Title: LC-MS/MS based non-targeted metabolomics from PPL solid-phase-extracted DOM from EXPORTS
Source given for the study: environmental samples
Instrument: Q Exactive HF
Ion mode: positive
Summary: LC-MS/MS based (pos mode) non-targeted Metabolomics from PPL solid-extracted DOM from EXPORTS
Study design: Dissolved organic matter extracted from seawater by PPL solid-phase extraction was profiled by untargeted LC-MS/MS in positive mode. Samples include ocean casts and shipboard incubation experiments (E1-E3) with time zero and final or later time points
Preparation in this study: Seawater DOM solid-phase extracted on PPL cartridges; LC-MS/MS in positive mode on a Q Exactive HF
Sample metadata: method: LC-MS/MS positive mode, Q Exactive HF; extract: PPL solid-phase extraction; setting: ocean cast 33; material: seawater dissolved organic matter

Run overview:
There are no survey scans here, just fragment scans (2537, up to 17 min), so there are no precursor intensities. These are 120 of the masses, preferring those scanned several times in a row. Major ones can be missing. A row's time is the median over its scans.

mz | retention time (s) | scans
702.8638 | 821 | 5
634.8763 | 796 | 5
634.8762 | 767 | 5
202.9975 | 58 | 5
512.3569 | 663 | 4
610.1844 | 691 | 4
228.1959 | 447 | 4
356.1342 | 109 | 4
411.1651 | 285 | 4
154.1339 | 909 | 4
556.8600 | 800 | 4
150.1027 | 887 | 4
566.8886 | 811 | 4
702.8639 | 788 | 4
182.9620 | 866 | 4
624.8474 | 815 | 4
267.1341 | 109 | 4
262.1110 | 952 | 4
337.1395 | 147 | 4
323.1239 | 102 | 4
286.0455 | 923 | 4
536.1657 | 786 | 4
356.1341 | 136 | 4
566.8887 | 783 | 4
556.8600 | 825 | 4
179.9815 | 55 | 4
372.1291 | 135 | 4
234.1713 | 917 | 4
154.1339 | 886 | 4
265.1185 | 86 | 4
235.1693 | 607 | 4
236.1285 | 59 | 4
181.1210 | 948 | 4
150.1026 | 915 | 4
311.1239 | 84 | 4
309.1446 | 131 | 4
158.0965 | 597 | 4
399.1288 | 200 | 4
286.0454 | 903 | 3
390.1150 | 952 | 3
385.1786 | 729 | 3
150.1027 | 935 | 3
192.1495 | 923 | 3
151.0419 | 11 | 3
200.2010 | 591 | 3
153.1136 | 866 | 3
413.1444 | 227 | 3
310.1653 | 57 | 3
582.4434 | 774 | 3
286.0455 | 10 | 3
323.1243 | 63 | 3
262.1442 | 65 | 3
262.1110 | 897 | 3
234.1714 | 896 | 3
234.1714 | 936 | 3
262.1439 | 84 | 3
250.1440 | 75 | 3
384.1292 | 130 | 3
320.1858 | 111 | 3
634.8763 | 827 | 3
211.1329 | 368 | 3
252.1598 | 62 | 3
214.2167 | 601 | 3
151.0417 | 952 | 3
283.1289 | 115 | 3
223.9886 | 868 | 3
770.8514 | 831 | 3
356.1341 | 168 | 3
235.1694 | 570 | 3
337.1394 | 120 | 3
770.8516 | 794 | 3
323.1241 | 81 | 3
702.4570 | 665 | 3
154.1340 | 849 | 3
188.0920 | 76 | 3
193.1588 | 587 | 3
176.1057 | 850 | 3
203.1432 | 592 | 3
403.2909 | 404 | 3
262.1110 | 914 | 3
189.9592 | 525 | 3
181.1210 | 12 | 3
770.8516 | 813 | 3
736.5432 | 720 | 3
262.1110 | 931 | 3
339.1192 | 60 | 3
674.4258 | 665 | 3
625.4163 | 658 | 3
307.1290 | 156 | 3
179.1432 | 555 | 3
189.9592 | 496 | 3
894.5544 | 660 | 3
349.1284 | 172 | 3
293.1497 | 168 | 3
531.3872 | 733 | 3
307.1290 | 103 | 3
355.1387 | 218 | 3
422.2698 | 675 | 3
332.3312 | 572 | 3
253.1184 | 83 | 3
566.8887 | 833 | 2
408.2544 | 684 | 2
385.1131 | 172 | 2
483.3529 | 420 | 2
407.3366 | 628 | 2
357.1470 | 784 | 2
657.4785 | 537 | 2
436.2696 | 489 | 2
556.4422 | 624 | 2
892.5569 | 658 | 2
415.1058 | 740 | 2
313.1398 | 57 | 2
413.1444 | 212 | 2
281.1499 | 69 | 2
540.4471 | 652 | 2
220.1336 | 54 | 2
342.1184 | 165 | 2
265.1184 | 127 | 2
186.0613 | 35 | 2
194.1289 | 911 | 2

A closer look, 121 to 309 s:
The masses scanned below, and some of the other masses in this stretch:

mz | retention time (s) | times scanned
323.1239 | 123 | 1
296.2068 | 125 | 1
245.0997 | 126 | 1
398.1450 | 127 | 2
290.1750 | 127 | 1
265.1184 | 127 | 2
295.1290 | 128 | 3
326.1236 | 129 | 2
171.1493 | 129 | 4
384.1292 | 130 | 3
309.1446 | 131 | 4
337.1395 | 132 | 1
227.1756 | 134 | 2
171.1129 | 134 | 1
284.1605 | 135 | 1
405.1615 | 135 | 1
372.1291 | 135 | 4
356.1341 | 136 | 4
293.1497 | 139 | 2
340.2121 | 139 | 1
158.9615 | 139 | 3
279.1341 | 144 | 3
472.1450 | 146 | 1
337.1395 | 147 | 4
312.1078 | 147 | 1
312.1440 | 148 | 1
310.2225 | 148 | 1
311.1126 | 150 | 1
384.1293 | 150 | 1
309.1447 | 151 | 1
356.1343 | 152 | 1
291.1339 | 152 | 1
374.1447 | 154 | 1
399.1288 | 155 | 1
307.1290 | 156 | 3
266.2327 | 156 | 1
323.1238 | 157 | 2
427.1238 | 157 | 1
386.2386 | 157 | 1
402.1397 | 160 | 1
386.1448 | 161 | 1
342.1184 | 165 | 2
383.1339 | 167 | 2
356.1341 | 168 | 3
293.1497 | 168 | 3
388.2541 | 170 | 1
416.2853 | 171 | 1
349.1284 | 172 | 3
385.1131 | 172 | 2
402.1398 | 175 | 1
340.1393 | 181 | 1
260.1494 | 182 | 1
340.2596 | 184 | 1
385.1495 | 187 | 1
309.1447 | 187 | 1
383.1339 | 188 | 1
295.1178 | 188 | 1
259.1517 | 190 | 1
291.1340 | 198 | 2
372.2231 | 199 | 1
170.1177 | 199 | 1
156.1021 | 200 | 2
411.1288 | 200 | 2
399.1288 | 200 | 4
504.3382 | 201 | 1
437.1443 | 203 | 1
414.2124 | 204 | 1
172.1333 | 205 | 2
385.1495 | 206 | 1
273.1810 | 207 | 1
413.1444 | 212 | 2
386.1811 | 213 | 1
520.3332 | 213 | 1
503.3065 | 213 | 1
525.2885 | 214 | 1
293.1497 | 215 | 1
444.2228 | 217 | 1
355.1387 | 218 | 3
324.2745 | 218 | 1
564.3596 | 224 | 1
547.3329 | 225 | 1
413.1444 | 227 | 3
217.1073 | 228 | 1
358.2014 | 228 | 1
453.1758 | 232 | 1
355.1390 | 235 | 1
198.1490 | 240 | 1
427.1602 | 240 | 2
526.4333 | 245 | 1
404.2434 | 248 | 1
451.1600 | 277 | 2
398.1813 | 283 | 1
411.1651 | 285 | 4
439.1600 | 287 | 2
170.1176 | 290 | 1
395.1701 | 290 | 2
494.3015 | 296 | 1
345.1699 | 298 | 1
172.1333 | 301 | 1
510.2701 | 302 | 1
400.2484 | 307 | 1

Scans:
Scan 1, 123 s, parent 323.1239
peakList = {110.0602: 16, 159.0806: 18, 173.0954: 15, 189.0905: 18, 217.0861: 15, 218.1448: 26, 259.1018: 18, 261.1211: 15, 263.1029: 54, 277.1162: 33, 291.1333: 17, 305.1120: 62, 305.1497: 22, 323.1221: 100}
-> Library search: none. Formula: undetermined. Mass differences fit C2H4O2 to 263.1029. Small ions: 159.0806 C11H11O+, 110.0602 C6H8NO+.

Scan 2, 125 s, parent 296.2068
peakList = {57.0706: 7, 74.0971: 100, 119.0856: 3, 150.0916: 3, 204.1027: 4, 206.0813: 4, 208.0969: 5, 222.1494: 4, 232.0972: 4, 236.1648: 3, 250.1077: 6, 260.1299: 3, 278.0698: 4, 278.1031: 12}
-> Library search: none. Tentative formulas, best first: C13H30NO6+, score 0.38. Small ions: 74.0971 C4H12N+.

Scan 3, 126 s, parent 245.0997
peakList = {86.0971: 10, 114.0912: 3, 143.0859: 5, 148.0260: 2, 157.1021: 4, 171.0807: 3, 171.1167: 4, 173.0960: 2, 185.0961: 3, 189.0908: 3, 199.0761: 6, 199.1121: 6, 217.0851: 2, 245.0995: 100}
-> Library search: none. Formula: undetermined. Small ions: 157.1021 C12H13+, 143.0859 C11H11+, 86.0971 C5H12N+.

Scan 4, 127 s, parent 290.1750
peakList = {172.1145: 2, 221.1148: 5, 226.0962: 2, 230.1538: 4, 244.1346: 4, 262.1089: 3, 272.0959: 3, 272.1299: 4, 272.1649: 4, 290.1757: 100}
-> Ion formula probably C17H24NO3+.

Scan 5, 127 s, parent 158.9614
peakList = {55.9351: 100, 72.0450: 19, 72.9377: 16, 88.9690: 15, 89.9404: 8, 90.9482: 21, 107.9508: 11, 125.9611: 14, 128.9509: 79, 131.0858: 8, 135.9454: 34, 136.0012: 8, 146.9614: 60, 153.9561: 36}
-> Likely salt cluster ion.

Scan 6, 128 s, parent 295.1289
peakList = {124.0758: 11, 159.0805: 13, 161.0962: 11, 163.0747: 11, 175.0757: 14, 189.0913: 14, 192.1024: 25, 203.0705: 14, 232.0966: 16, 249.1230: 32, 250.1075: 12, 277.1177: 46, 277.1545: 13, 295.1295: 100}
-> Ion C14H19N2O5+, likely [M+H]+ of C14H18N2O5; structure open.
Peaks: m/z 124.0758 C7H10NO+ | m/z 159.0805 C11H11O+ | m/z 161.0962 C11H13O+ | m/z 175.0757 C11H11O2+ | m/z 189.0913 C12H13O2+ | m/z 192.1024 C11H14NO2+ | m/z 203.0705 C12H11O3+ | m/z 232.0966 C13H14NO3+ | m/z 250.1075 C13H16NO4+ | m/z 295.1295 C14H19N2O5+ precursor
Structure candidates for C14H18N2O5 [M+H]+, most likely first: NC(=O)CCC(NC(Cc1ccccc1)C(=O)O)C(=O)O (0.07) | NC(=O)CCC(C(=O)O)N1C(=O)C2C3CCC(C3)C2C1=O (0.04) | not listed (0.89)

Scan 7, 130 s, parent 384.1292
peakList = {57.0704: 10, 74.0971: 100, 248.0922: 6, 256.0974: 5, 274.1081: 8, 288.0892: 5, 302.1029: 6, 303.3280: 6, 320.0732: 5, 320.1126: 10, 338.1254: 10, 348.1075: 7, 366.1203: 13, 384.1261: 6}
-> Ion formula probably C17H22NO9+. This scan alone may not settle the call.
Peaks: m/z 57.0704 C4H9+ | m/z 74.0971 C4H12N+ | m/z 248.0922 C13H14NO4+ | m/z 256.0974 C15H14NO3+ | m/z 274.1081 C15H16NO4+ | m/z 302.1029 C16H16NO5+ | m/z 338.1254 C16H20NO7+ | m/z 366.1203 C17H20NO8+ | m/z 384.1261 C17H22NO9+ precursor

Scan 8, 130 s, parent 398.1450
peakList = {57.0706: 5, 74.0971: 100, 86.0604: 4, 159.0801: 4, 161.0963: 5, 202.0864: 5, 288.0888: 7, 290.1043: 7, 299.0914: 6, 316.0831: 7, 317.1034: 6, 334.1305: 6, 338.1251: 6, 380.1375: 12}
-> Ion formula probably C18H24NO9+. This scan alone may not settle the call.
Peaks: m/z 57.0706 C4H9+ | m/z 74.0971 C4H12N+ | m/z 86.0604 C4H8NO+ | m/z 159.0801 C11H11O+ | m/z 161.0963 C11H13O+ | m/z 202.0864 C12H12NO2+ | m/z 299.0914 C17H15O5+ | m/z 316.0831 C16H14NO6+ | m/z 317.1034 C17H17O6+ | m/z 334.1305 C17H20NO6+ | m/z 338.1251 C16H20NO7+

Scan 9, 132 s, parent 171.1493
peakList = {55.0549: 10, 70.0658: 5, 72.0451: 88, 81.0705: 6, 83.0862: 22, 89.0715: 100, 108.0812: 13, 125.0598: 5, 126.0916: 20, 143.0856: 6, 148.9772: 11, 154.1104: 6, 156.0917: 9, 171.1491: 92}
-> Tentatively 3-Cyclohexyl-1,1-dimethylurea, CN(C)C(=O)NC1CCCCC1 (C9H18N2O, [M+H]+).
Peaks: m/z 55.0549 C4H7+ | m/z 70.0658 C4H8N+ | m/z 72.0451 C3H6NO+ | m/z 81.0705 C6H9+ | m/z 83.0862 C6H11+ | m/z 89.0715 C3H9N2O+ | m/z 108.0812 C7H10N+ | m/z 126.0916 C7H12NO+ | m/z 171.1491 C9H19N2O+ precursor
Structure candidates for C9H18N2O [M+H]+, most likely first: 3-Cyclohexyl-1,1-dimethylurea, CN(C)C(=O)NC1CCCCC1 (0.63) | not listed (0.37)

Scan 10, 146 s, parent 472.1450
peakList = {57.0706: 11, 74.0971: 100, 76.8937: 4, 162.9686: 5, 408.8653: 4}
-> Ion formula probably C20H26NO12+.
Peaks: m/z 57.0706 C4H9+ | m/z 74.0971 C4H12N+

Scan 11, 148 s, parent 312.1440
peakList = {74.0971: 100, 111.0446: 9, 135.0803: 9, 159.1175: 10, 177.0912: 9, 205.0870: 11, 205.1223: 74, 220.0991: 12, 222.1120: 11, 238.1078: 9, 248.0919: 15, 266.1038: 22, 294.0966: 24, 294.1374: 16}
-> Composition C15H22NO6+; not identified further.
Peaks: m/z 74.0971 C4H12N+ | m/z 111.0446 C6H7O2+ | m/z 135.0803 C9H11O+ | m/z 159.1175 C12H15+ | m/z 177.0912 C11H13O2+ | m/z 205.0870 C12H13O3+ | m/z 205.1223 C13H17O2+ | m/z 238.1078 C12H16NO4+ | m/z 248.0919 C13H14NO4+ | m/z 266.1038 C13H16NO5+
Structure candidates for C15H21NO6 [M+H]+, most likely first: Domoic acid, CC(=CC=CC(C)C(=O)O)C1CNC(C(=O)O)C1CC(=O)O (0.09) | CC(C)CC(NC(Cc1ccc(O)c(O)c1)C(=O)O)C(=O)O (0.06) | O=C(O)CC(C(=O)O)N(C(=O)C1CCCCC1)C(=O)C1CC1 (in silico) (0.03) | not listed (0.82)

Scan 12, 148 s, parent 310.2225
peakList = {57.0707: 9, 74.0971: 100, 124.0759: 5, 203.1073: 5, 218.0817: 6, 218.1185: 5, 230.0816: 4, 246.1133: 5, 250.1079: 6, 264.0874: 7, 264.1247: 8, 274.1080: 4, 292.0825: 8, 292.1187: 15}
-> Ion formula probably C14H32NO6+.
Peaks: m/z 57.0707 C4H9+ | m/z 74.0971 C4H12N+ | m/z 124.0759 C7H10NO+

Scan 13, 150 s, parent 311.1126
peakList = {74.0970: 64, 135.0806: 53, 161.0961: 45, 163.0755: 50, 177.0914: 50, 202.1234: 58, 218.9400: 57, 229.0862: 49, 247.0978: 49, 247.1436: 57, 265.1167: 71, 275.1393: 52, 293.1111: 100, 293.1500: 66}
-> Ion formula probably C15H19O7+. This scan alone may not settle the call.

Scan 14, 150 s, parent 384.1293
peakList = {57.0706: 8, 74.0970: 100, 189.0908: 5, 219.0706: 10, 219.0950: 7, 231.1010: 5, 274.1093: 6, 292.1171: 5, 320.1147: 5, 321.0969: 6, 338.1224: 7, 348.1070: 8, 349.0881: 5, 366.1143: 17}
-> Composition C17H22NO9+; not identified further. This scan alone may not settle the call.
Peaks: m/z 57.0706 C4H9+ | m/z 74.0970 C4H12N+ | m/z 189.0908 C12H13O2+ | m/z 320.1147 C16H18NO6+

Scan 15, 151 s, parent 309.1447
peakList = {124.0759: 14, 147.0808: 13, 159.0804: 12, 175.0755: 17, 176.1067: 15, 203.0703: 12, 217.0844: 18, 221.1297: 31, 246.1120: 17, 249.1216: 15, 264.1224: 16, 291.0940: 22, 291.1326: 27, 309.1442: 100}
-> Composition C15H21N2O5+; not identified further. This scan alone may not settle the call.
Peaks: m/z 124.0759 C7H10NO+ | m/z 147.0808 C10H11O+ | m/z 159.0804 C11H11O+ | m/z 175.0755 C11H11O2+ | m/z 176.1067 C11H14NO+ | m/z 203.0703 C12H11O3+ | m/z 221.1297 C12H17N2O2+ | m/z 309.1442 C15H21N2O5+ precursor

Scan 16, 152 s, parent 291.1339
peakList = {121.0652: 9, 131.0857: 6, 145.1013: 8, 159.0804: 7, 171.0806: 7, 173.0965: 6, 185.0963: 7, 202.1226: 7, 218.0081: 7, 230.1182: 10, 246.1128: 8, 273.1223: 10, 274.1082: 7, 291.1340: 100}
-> Composition C15H19N2O4+; not identified further.
Peaks: m/z 121.0652 C8H9O+ | m/z 131.0857 C10H11+ | m/z 145.1013 C11H13+ | m/z 159.0804 C11H11O+ | m/z 171.0806 C12H11O+ | m/z 173.0965 C12H13O+ | m/z 185.0963 C13H13O+ | m/z 202.1226 C13H16NO+ | m/z 230.1182 C14H16NO2+ | m/z 246.1128 C14H16NO3+ | m/z 274.1082 C15H16NO4+ | m/z 291.1340 C15H19N2O4+ precursor

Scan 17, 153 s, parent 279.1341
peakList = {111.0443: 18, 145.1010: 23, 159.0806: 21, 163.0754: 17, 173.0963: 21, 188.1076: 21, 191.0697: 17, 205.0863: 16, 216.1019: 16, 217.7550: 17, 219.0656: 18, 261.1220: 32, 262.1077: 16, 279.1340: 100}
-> Ion formula probably C14H19N2O4+. This scan alone may not settle the call.
Peaks: m/z 111.0443 C6H7O2+ | m/z 145.1010 C11H13+ | m/z 159.0806 C11H11O+ | m/z 163.0754 C10H11O2+ | m/z 173.0963 C12H13O+ | m/z 188.1076 C12H14NO+ | m/z 205.0863 C12H13O3+ | m/z 216.1019 C13H14NO2+ | m/z 219.0656 C12H11O4+ | m/z 262.1077 C14H16NO4+ | m/z 279.1340 C14H19N2O4+ precursor
Structure candidates for C14H18N2O4 [M+H]+, most likely first: Moskene, Cc1c([N+](=O)[O-])cc2c(c1[N+](=O)[O-])C(C)(C)CC2(C)C (0.27) | not listed (0.73)

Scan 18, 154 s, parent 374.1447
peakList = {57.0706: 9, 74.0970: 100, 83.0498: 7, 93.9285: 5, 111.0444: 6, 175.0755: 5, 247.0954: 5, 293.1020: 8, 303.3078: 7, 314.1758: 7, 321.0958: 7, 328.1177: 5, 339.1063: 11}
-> Composition C16H24NO9+; not identified further. This ion alone may not settle the call.
Peaks: m/z 57.0706 C4H9+ | m/z 74.0970 C4H12N+ | m/z 83.0498 C5H7O+ | m/z 111.0444 C6H7O2+ | m/z 175.0755 C11H11O2+ | m/z 293.1020 C15H17O6+

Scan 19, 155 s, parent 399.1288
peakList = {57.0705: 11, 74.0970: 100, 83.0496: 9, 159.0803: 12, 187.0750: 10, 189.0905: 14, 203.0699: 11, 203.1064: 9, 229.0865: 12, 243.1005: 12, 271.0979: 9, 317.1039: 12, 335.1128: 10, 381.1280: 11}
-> Ion formula probably C18H23O10+. This scan alone may not settle the call. Some main peaks are unassigned, so the spectrum may be mixed.

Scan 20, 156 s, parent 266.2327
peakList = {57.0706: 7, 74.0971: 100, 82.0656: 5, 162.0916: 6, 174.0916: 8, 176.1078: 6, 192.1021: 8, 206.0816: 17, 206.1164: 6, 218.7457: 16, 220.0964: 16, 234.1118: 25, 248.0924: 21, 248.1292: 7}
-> Ion formula probably C13H32NO4+. This spectrum alone may not be enough to confirm it.
Peaks: m/z 57.0706 C4H9+

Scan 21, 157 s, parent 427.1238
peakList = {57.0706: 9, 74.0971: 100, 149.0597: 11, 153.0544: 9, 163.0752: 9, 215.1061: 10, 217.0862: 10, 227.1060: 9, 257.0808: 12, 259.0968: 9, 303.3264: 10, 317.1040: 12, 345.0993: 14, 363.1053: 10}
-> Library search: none. Formula: undetermined. Small ions: 74.0971 C4H12N+.

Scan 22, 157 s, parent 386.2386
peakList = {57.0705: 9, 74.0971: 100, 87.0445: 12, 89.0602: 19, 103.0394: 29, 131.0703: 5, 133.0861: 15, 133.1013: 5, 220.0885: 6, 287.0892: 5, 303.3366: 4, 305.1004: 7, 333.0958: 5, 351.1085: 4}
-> Ion formula probably C16H36NO9+.
Peaks: m/z 57.0705 C4H9+ | m/z 87.0445 C4H7O2+ | m/z 89.0602 C4H9O2+ | m/z 103.0394 C4H7O3+ | m/z 131.0703 C6H11O3+ | m/z 133.0861 C6H13O3+ | m/z 133.1013 C10H13+

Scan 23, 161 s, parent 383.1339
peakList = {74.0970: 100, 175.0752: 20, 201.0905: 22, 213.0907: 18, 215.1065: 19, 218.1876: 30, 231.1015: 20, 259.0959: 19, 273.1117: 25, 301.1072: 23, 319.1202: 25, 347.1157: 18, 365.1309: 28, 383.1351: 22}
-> Ion C18H23O9+, likely [M+H]+ of C18H22O9; structure open.

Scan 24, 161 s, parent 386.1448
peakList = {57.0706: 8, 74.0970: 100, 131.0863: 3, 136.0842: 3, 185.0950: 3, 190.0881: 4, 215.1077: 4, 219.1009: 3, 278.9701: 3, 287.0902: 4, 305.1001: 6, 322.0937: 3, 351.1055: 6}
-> Ion formula probably C17H24NO9+. This ion alone may not settle the call.
Peaks: m/z 57.0706 C4H9+ | m/z 215.1077 C14H15O2+

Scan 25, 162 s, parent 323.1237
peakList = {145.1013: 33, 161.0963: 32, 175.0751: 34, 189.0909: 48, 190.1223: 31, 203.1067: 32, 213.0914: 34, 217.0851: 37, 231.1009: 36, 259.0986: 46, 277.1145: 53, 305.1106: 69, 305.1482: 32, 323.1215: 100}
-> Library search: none. Formula: undetermined. Small ions: 161.0963 C11H13O+, 145.1013 C11H13+.

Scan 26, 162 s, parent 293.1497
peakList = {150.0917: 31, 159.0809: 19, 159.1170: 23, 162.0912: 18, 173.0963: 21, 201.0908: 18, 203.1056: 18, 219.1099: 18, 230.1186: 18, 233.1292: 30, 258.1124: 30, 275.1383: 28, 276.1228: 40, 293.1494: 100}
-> Composition C15H21N2O4+; not identified further.
Peaks: m/z 150.0917 C9H12NO+ | m/z 159.0809 C11H11O+ | m/z 159.1170 C12H15+ | m/z 162.0912 C10H12NO+ | m/z 173.0963 C12H13O+ | m/z 201.0908 C13H13O2+ | m/z 230.1186 C14H16NO2+ | m/z 233.1292 C13H17N2O2+ | m/z 258.1124 C15H16NO3+ | m/z 293.1494 C15H21N2O4+ precursor
Structure candidates for C15H20N2O4 [M+H]+, most likely first: Bripiodionen, CC(C)C1OC(=C2C(=O)C(CC(N)=O)N=C2O)C=CC1C (0.11) | Epiderstatin, CC1CC(C)C(O)=NC1=CC(=O)CC1CC(=O)N=C(O)C1 (0.11) | not listed (0.78)

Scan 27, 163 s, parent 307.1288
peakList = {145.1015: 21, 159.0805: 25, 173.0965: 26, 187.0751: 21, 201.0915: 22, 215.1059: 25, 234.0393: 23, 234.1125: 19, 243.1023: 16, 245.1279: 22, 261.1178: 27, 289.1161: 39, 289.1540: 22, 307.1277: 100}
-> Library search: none. Formula: undetermined. Small ions: 159.0805 C11H11O+, 145.1015 C11H13+.

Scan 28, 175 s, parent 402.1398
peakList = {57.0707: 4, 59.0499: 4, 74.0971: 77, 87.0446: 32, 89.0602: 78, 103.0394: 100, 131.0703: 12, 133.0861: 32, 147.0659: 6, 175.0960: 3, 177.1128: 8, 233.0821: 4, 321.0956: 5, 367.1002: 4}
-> Ion formula probably C17H24NO10+. This ion alone may not settle the call.
Peaks: m/z 59.0499 C3H7O+ | m/z 74.0971 C4H12N+ | m/z 87.0446 C4H7O2+ | m/z 89.0602 C4H9O2+ | m/z 103.0394 C4H7O3+ | m/z 131.0703 C6H11O3+ | m/z 133.0861 C6H13O3+ | m/z 147.0659 C6H11O4+ | m/z 177.1128 C8H17O4+

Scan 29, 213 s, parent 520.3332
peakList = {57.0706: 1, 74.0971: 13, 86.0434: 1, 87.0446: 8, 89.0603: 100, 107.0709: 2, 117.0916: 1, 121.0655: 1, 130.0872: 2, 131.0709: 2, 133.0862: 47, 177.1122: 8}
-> Composition C22H50NO12+; not identified further.
Peaks: m/z 87.0446 C4H7O2+ | m/z 89.0603 C4H9O2+ | m/z 133.0862 C6H13O3+ | m/z 177.1122 C8H17O4+

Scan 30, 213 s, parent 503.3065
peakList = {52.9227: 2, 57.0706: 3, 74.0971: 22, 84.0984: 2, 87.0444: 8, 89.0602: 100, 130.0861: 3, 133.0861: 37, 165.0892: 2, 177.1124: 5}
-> [M+H]+ of C22H46O12, probably undecaethylene glycol, OCCOCCOCCOCCOCCOCCOCCOCCOCCOCCOCCO.
Peaks: m/z 87.0444 C4H7O2+ | m/z 89.0602 C4H9O2+ (piece *CCOCCO) | m/z 133.0861 C6H13O3+ (piece *CCOCCOCCO) | m/z 177.1124 C8H17O4+ (piece *CCOCCOCCOCCO)
Structure candidates for C22H46O12 [M+H]+, most likely first: undecaethylene glycol, OCCOCCOCCOCCOCCOCCOCCOCCOCCOCCOCCO (0.85) | not listed (0.15)

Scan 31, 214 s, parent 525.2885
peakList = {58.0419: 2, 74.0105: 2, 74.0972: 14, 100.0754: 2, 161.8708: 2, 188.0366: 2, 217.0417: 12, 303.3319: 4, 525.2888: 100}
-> Appears at about the same time as scan 30, and together they fit one molecule, C22H46O12, as [M+H]+ there and [M+Na]+ here. The ion is then C22H46NaO12+.

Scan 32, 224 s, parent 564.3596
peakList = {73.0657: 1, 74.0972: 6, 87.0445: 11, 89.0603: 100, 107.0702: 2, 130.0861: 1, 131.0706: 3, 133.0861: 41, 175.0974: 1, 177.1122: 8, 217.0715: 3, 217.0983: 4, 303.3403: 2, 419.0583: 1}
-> Composition C24H54NO13+; not identified further.
Peaks: m/z 87.0445 C4H7O2+ | m/z 89.0603 C4H9O2+ | m/z 133.0861 C6H13O3+ | m/z 177.1122 C8H17O4+

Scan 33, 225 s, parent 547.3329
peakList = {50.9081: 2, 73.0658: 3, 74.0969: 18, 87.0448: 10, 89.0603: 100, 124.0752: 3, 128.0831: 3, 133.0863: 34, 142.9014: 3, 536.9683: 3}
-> [M+H]+ of C24H50O13, probably dodecaethylene glycol, OCCOCCOCCOCCOCCOCCOCCOCCOCCOCCOCCOCCO.
Peaks: m/z 87.0448 C4H7O2+ | m/z 89.0603 C4H9O2+ (piece *CCOCCO) | m/z 133.0863 C6H13O3+ (piece *CCOCCOCCO)
Structure candidates for C24H50O13 [M+H]+, most likely first: dodecaethylene glycol, OCCOCCOCCOCCOCCOCCOCCOCCOCCOCCOCCOCCO (0.82) | not listed (0.18)

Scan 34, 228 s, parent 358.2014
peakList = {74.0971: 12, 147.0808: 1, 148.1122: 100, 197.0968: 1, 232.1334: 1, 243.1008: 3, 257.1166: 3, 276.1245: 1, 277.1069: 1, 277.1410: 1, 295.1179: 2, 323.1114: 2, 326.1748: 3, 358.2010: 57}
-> Ion formula probably C21H28NO4+.
Peaks: m/z 74.0971 C4H12N+ | m/z 148.1122 C10H14N+ | m/z 358.2010 C21H28NO4+ precursor

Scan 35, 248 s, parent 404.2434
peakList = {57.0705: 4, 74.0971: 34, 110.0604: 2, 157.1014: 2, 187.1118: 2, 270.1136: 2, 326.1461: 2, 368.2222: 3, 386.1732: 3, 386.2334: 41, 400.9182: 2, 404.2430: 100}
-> C23H34NO5+ fits the precursor's mass; [M+H]+ of C23H33NO5. Structure not assigned.
Peaks: m/z 57.0705 C4H9+ | m/z 74.0971 C4H12N+ | m/z 110.0604 C6H8NO+ | m/z 157.1014 C12H13+ | m/z 187.1118 C13H15O+ | m/z 368.2222 C23H30NO3+ | m/z 386.2334 C23H32NO4+ | m/z 404.2430 C23H34NO5+ precursor

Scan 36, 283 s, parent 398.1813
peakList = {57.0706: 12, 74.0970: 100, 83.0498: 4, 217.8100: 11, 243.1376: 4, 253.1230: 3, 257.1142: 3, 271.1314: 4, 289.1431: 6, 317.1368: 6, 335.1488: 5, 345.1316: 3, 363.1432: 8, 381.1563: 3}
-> Ion formula probably C19H28NO8+.
Peaks: m/z 57.0706 C4H9+ | m/z 74.0970 C4H12N+

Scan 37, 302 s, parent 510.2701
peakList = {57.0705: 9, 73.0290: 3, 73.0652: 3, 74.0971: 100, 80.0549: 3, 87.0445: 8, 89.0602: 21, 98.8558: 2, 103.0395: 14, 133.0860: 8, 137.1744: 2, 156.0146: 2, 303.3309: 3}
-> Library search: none. Tentative formulas, best first: C26H40NO9+, score 0.85. If C26H40NO9+: assigned ions: 133.0860 C6H13O3+, 103.0395 C4H7O3+, 89.0602 C4H9O2+, 87.0445 C4H7O2+, 57.0705 C4H9+.

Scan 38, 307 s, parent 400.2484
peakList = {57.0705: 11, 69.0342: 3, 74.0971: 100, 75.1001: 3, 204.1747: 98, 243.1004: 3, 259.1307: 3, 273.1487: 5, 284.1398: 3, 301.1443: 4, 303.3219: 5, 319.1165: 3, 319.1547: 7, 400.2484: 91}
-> C24H34NO4+ fits the precursor's mass; [M+H]+ of C24H33NO4. Structure not assigned.
Peaks: m/z 57.0705 C4H9+ | m/z 74.0971 C4H12N+ | m/z 204.1747 C14H22N+ | m/z 273.1487 C17H21O3+ | m/z 400.2484 C24H34NO4+ precursor

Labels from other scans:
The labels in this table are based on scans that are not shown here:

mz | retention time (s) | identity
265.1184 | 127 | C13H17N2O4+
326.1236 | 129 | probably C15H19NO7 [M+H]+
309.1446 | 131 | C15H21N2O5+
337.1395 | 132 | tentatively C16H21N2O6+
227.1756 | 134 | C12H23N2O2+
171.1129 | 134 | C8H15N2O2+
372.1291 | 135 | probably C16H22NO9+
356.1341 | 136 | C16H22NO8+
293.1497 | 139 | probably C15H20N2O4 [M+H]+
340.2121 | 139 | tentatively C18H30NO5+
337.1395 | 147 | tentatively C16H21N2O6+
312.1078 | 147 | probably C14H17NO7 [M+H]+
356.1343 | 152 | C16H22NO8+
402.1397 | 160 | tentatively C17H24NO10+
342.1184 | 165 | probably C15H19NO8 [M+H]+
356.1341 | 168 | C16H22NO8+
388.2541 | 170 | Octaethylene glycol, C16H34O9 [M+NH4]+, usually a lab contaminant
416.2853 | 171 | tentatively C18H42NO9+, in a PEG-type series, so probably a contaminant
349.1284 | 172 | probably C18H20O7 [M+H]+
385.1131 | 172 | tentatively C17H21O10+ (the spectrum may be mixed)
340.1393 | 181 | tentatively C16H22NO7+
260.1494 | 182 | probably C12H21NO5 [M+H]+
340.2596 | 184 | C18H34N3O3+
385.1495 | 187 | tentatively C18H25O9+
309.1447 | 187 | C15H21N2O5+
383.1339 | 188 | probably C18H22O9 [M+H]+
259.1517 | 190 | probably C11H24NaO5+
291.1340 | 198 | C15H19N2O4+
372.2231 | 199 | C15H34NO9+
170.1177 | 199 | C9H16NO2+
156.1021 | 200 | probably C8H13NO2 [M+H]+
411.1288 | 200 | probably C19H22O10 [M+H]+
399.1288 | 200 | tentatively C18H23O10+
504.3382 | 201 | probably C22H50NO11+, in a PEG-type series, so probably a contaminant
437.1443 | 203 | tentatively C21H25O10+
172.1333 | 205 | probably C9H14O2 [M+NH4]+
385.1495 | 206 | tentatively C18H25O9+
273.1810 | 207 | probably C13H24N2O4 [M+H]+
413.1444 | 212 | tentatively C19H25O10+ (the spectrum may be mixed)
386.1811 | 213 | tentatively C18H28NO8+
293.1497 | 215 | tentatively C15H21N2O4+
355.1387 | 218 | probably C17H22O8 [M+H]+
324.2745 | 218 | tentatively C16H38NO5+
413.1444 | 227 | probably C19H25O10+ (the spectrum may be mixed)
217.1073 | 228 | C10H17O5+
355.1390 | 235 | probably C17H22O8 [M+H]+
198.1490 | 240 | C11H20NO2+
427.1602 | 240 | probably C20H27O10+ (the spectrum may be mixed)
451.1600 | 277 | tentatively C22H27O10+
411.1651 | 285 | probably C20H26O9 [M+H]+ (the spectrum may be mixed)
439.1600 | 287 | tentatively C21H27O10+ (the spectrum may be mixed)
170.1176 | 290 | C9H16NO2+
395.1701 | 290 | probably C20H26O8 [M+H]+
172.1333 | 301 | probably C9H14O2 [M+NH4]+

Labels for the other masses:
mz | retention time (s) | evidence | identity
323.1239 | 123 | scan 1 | unknown
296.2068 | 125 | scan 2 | unknown
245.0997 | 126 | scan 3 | unknown
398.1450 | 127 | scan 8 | tentatively C18H24NO9+
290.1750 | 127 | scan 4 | tentatively C17H24NO3+
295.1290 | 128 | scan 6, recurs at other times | probably C14H18N2O5 [M+H]+ (perhaps background, or a peak's tail)
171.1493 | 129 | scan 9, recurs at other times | tentatively 3-Cyclohexyl-1,1-dimethylurea, C9H18N2O [M+H]+ (perhaps background, or a peak's tail)
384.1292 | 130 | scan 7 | tentatively C17H22NO9+
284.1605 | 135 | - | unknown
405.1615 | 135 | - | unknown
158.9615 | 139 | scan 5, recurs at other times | probably a salt cluster ion (perhaps background, or a peak's tail)
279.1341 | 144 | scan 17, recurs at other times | tentatively C14H19N2O4+ (perhaps background, or a peak's tail)
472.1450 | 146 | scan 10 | tentatively C20H26NO12+
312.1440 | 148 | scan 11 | C15H22NO6+
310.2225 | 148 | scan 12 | tentatively C14H32NO6+
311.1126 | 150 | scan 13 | tentatively C15H19O7+
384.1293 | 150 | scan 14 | probably C17H22NO9+
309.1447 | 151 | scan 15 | probably C15H21N2O5+
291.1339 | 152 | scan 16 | C15H19N2O4+
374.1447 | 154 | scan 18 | probably C16H24NO9+
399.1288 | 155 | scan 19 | tentatively C18H23O10+ (the spectrum may be mixed)
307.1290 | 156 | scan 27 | unknown
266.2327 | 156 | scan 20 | tentatively C13H32NO4+
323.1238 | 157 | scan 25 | unknown
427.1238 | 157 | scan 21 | unknown
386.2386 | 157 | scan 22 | tentatively C16H36NO9+
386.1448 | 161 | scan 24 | tentatively C17H24NO9+
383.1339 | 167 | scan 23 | probably C18H22O9 [M+H]+
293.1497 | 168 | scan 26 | C15H21N2O4+
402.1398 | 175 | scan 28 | tentatively C17H24NO10+
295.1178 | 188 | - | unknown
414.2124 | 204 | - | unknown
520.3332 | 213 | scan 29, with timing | probably [M+NH4]+ of the molecule that gives 503.3065 (likely undecaethylene glycol), usually a lab contaminant
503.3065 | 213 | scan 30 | likely undecaethylene glycol, C22H46O12 [M+H]+, usually a lab contaminant
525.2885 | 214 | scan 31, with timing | probably [M+Na]+ of the molecule that gives 503.3065 (likely undecaethylene glycol), usually a lab contaminant
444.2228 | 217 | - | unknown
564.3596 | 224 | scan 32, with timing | probably [M+NH4]+ of the molecule that gives 547.3329 (likely dodecaethylene glycol), usually a lab contaminant
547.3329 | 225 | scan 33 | likely dodecaethylene glycol, C24H50O13 [M+H]+, usually a lab contaminant
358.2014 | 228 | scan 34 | tentatively C21H28NO4+
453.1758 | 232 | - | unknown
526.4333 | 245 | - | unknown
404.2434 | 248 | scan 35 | probably C23H33NO5 [M+H]+
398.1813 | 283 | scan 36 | tentatively C19H28NO8+
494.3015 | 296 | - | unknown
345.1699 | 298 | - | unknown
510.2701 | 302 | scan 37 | unknown
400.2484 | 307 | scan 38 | probably C24H33NO4 [M+H]+

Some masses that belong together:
- At 213 s, 3 masses probably come from one molecule, likely undecaethylene glycol (C22H46O12), usually a lab contaminant: 503.3065 [M+H]+, 525.2885 [M+Na]+ and 520.3332 [M+NH4]+.
- At 225 s, 2 masses probably come from one molecule, likely dodecaethylene glycol (C24H50O13), usually a lab contaminant: 547.3329 [M+H]+ and 564.3596 [M+NH4]+.